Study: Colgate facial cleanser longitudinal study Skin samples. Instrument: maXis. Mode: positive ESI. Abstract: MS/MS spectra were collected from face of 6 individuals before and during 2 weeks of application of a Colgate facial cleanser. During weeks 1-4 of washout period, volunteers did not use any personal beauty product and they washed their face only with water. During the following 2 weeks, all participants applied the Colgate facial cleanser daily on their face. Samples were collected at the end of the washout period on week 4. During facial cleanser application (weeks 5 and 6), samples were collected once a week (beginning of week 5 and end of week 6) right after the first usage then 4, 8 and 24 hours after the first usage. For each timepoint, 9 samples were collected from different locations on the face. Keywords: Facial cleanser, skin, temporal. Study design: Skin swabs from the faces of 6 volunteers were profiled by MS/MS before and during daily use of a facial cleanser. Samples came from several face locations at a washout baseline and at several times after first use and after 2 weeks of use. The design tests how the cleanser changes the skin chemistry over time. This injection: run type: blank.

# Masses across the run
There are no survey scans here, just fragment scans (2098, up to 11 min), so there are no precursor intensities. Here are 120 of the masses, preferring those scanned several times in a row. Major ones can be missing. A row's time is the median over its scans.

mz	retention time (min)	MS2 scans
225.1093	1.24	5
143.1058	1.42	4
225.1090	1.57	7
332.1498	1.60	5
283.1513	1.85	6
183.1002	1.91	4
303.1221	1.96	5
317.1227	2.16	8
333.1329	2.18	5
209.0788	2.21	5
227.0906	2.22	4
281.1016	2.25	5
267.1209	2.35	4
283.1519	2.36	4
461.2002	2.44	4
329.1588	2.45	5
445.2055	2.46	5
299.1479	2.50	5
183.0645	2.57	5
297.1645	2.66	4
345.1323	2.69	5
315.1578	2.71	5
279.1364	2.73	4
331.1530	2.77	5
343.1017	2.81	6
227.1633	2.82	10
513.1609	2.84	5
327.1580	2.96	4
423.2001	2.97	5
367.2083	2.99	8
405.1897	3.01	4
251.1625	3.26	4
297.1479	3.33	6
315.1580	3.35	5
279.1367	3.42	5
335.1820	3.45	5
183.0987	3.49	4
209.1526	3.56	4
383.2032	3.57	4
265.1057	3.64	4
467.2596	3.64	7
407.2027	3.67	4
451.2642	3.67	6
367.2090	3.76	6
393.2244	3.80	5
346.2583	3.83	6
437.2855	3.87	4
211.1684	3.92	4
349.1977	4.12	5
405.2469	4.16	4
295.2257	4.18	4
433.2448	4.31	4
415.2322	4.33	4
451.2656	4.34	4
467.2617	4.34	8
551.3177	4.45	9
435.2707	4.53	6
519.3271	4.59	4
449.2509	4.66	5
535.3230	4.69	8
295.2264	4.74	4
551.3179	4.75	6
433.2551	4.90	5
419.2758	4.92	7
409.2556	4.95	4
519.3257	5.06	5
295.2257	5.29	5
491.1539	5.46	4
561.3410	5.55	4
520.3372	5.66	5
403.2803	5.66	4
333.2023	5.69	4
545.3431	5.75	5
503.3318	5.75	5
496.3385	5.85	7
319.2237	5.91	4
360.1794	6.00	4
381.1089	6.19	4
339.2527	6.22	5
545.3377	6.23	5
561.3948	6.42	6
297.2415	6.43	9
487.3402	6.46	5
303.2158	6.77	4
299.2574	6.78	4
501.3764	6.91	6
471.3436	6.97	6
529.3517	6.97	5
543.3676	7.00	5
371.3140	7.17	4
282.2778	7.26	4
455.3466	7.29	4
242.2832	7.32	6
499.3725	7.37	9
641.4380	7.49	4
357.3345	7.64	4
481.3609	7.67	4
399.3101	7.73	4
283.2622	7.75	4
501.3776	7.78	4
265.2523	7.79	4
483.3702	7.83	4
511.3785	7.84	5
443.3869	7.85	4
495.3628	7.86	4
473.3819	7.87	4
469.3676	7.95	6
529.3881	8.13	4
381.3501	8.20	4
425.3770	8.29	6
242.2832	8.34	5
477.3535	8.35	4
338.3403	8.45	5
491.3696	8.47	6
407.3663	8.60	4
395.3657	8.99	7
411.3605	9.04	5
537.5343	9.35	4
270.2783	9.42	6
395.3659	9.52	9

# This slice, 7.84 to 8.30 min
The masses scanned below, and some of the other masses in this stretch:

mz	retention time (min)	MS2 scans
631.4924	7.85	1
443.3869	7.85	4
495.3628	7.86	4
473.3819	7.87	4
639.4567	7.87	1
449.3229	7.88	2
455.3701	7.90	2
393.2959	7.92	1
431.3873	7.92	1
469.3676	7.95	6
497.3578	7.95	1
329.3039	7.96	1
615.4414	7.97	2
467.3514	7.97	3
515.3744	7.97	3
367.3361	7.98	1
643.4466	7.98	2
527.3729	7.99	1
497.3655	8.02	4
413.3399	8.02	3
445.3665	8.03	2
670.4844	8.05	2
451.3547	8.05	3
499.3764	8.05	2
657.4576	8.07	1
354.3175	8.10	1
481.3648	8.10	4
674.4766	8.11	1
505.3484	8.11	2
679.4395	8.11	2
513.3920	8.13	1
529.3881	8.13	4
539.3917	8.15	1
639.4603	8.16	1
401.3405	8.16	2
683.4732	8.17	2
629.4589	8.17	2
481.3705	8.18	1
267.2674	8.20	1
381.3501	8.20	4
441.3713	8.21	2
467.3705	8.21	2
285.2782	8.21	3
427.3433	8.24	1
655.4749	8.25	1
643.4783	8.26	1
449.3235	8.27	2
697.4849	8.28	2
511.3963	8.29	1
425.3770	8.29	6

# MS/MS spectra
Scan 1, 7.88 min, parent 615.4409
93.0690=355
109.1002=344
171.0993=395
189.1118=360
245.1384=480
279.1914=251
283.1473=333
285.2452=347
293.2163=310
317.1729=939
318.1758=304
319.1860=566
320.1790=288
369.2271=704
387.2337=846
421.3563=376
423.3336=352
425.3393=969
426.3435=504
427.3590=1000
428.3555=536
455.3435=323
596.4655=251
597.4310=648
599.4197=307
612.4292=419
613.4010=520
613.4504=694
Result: Losses from the precursor: H2O to 597.4310. No formula scored well. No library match.

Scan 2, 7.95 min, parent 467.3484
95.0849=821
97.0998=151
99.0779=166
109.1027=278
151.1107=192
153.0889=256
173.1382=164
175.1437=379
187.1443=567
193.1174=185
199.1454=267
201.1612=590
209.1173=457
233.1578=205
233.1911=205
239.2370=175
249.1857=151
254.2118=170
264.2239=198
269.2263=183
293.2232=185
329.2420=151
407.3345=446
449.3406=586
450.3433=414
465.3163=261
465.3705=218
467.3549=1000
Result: Ion formula C31H47O3+; adduct and structure open. A better scan would help confirm this. Much of the strong signal is not assigned to this ion.

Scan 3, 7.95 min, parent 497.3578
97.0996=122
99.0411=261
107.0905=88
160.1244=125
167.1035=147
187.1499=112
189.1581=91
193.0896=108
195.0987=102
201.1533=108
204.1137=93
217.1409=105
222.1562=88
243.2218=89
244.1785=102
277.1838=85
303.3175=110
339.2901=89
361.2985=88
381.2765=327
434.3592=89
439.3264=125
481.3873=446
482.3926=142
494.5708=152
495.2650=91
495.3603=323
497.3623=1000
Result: Ion formula C30H50NaO4+; adduct and structure open. A better scan would help confirm this.

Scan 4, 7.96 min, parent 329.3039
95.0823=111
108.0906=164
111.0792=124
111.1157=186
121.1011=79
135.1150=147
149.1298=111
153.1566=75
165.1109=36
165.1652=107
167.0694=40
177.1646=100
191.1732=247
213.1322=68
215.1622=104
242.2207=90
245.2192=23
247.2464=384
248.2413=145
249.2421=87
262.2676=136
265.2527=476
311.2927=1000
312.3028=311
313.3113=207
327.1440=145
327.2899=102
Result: C20H41O3+; most likely C20H40O3 as [M+H]+. No structure assigned. Estimated probability 0.88.
Peak formulas, by exact mass:
- 311.2927: C20H39O2+ (H2O lost)
- 265.2527: C18H33O+
- 215.1622: C12H23O3+
- 177.1646: C13H21+
- 121.1011: C9H13+
- 111.1157: C8H15+
- 111.0792: C7H11O+

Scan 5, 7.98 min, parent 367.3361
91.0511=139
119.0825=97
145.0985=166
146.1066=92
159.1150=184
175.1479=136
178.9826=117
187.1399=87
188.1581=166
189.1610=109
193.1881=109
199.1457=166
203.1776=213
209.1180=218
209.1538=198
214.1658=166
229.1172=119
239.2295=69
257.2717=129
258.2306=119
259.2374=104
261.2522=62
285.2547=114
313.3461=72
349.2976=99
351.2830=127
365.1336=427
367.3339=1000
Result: Ion formula C27H43+; adduct and structure open. A better scan would help confirm this. Much of the strong signal is not assigned to this ion.

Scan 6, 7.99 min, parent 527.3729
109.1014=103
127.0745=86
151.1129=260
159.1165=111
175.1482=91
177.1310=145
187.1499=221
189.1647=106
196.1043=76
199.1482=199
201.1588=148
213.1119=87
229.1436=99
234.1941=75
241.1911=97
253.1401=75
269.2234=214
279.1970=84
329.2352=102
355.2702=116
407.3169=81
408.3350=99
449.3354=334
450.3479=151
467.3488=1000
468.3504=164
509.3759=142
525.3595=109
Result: Tentative composition C33H51O5+.

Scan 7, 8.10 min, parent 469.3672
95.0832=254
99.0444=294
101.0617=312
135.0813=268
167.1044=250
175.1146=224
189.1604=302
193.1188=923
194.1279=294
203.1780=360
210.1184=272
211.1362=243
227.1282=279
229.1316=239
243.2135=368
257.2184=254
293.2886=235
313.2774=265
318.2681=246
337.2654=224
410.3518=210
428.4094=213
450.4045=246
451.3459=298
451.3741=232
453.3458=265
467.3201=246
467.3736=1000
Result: Ion formula C31H49O3+; adduct and structure open. A better scan would help confirm this. Much of the strong signal is not assigned to this ion.

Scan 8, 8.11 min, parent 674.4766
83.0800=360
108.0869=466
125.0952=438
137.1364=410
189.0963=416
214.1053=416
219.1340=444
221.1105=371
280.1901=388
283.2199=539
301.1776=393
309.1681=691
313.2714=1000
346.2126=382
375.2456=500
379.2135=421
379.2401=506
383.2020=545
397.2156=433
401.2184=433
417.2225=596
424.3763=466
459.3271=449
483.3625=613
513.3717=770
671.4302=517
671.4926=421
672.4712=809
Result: Tentative composition C36H68NO10+. A better scan would help confirm this.

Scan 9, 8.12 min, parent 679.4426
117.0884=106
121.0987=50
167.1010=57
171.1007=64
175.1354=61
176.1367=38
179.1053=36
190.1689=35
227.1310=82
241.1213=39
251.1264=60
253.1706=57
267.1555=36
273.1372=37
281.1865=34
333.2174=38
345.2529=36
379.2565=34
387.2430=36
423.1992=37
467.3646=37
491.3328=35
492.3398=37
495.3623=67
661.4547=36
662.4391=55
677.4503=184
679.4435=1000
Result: Tentative composition C36H64NaO10+. Another ion of the same compound would help confirm this.

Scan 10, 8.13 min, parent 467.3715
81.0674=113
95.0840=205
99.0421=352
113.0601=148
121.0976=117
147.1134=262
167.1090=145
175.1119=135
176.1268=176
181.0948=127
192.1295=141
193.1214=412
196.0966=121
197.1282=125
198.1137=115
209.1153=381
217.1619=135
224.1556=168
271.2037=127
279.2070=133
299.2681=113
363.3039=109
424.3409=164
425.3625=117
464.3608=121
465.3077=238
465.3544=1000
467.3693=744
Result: Tentative composition C28H51O5+.

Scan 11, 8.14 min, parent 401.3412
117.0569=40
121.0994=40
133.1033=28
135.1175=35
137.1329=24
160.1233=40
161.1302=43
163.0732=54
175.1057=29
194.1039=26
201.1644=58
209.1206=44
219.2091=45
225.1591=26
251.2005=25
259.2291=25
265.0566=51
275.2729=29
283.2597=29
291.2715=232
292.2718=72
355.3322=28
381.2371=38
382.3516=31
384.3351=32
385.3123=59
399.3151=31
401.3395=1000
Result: Tentative composition C27H45O2+.

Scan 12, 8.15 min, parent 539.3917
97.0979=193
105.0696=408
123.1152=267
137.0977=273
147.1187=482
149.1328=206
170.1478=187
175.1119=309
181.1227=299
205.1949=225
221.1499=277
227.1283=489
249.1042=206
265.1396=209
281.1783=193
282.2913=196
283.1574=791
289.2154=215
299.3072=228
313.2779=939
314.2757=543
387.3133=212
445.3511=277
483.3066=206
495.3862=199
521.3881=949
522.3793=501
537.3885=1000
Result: Low-mass fragments fit 149.1328 C11H17+, 105.0696 C8H9+. No formula scored well. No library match.

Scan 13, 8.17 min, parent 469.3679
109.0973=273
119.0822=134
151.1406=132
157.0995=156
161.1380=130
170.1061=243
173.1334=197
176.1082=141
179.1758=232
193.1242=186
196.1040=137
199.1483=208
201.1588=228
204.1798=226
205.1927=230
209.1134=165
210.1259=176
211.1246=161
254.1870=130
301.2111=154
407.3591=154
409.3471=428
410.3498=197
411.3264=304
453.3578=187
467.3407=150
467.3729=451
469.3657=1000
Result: Tentative composition C31H49O3+. Much of the strong signal is not assigned to this ion.

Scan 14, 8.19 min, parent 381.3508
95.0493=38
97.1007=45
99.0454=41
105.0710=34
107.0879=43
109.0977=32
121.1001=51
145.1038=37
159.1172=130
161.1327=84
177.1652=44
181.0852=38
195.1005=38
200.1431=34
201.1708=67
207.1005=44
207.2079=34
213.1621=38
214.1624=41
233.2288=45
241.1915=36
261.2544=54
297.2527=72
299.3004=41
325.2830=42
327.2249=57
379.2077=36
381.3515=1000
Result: Tentative composition C28H45+. A better scan would help confirm this.

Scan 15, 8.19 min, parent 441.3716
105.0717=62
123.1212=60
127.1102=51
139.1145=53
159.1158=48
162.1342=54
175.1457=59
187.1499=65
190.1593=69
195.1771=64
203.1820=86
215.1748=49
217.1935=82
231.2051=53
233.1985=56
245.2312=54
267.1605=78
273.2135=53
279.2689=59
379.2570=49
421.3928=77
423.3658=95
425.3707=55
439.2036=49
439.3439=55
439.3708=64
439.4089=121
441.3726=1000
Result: Tentative composition C30H49O2+.

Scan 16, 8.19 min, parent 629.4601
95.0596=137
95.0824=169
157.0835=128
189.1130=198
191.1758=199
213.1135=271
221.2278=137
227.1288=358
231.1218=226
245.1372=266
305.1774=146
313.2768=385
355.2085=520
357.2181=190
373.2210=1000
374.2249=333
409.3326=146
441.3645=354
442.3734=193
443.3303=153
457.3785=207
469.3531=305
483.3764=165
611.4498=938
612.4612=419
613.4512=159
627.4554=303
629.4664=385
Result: Losses from the precursor: H2O to 611.4498. Candidate ion formulas, none certain: C36H61N4O5+, score 0.13. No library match.

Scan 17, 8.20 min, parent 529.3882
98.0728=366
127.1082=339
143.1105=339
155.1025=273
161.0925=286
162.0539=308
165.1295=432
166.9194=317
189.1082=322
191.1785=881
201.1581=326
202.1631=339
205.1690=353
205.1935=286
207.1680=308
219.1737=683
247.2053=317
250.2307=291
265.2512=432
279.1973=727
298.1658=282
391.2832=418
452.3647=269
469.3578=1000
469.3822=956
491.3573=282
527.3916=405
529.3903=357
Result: Tentative composition C33H53O5+. A better scan would help confirm this. Much of the strong signal is not assigned to this ion.

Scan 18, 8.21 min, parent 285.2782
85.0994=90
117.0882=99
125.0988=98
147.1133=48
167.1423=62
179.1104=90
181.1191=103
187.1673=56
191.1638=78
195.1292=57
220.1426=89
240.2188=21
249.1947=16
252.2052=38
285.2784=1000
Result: Tentative composition C18H37O2+.

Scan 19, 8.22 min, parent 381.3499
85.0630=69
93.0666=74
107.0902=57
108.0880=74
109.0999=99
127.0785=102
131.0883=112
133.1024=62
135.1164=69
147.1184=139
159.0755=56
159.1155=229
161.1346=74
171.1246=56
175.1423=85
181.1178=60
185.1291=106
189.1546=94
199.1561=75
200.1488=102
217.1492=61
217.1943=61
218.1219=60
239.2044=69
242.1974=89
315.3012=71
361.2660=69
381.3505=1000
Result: Tentative composition C28H45+. A better scan would help confirm this.

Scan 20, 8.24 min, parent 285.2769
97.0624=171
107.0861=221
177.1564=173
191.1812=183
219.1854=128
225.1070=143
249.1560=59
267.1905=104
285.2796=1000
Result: Ion formula C18H37O2+; adduct and structure open. A better scan would help confirm this.

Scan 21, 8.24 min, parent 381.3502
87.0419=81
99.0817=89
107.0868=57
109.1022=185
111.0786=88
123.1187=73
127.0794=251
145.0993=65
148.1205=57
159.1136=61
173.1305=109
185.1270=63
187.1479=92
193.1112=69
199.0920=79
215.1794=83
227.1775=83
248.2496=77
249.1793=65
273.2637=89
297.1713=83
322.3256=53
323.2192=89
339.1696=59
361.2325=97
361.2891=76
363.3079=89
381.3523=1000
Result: Tentative composition C28H45+. A better scan would help confirm this.

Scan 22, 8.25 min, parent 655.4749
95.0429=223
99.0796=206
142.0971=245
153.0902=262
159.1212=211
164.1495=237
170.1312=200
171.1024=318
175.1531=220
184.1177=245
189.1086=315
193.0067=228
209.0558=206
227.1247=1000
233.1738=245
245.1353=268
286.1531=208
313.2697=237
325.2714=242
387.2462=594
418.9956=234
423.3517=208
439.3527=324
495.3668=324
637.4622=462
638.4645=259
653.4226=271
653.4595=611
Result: Losses from the precursor: H2O to 637.4622. No formula scored well. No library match.

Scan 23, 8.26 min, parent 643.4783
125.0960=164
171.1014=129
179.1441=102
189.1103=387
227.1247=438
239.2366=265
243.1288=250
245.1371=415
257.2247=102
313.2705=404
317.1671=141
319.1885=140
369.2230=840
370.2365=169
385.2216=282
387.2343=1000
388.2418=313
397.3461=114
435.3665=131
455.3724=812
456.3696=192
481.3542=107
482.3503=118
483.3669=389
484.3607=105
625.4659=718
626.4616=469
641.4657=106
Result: Tentative composition C36H67O9+.
Peak formulas, by exact mass:
- 625.4659: C36H65O8+ (H2O lost)
- 483.3669: C28H51O6+
- 481.3542: C28H49O6+
- 455.3724: C27H51O5+
- 435.3665: C24H51O6+
- 387.2343: C20H35O7+
- 385.2216: C20H33O7+
- 319.1885: C19H27O4+
- 257.2247: C19H29+
- 245.1371: C12H21O5+
- 239.2366: C16H31O+
- 189.1103: C9H17O4+
- 179.1441: C12H19O+
- 171.1014: C9H15O3+
- 125.0960: C8H13O+

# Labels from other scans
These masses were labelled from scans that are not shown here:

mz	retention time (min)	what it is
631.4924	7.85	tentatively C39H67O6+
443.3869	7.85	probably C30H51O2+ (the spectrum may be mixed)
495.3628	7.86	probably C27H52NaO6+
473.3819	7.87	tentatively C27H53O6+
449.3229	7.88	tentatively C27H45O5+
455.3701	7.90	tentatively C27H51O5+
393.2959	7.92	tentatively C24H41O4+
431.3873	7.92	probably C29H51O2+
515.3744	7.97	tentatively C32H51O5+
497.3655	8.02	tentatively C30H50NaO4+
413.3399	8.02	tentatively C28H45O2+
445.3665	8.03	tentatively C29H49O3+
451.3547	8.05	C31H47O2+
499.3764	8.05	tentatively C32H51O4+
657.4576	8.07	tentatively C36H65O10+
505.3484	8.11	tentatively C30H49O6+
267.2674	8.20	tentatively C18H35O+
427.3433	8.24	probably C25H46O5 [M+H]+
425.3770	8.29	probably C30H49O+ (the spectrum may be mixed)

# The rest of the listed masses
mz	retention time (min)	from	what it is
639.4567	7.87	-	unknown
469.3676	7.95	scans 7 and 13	probably C31H49O3+ (the spectrum may be mixed)
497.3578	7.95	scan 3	probably C30H50NaO4+
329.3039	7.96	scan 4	probably C20H40O3 [M+H]+
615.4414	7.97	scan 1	unknown
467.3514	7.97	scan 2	probably C31H47O3+ (the spectrum may be mixed)
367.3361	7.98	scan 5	probably C27H43+ (the spectrum may be mixed)
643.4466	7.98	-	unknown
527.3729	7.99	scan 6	tentatively C33H51O5+
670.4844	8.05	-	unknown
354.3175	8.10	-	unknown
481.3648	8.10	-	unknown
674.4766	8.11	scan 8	tentatively C36H68NO10+
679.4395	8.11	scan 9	tentatively C36H64NaO10+
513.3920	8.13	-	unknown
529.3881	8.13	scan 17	tentatively C33H53O5+ (the spectrum may be mixed)
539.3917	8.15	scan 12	unknown
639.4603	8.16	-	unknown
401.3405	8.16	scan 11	tentatively C27H45O2+
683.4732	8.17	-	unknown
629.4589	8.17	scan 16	unknown
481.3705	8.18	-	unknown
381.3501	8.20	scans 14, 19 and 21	tentatively C28H45+
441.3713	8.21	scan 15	tentatively C30H49O2+
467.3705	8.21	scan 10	tentatively C28H51O5+
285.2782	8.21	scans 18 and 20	tentatively C18H37O2+
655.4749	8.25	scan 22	unknown
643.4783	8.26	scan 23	tentatively C36H67O9+
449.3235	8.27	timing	probably [M+Na]+ of the molecule that gives 427.3433 (C25H46O5)
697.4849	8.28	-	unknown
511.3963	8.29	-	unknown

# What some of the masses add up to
- At 8.24 min, 2 masses probably come from one molecule, C25H46O5: 427.3433 [M+H]+ and 449.3235 [M+Na]+.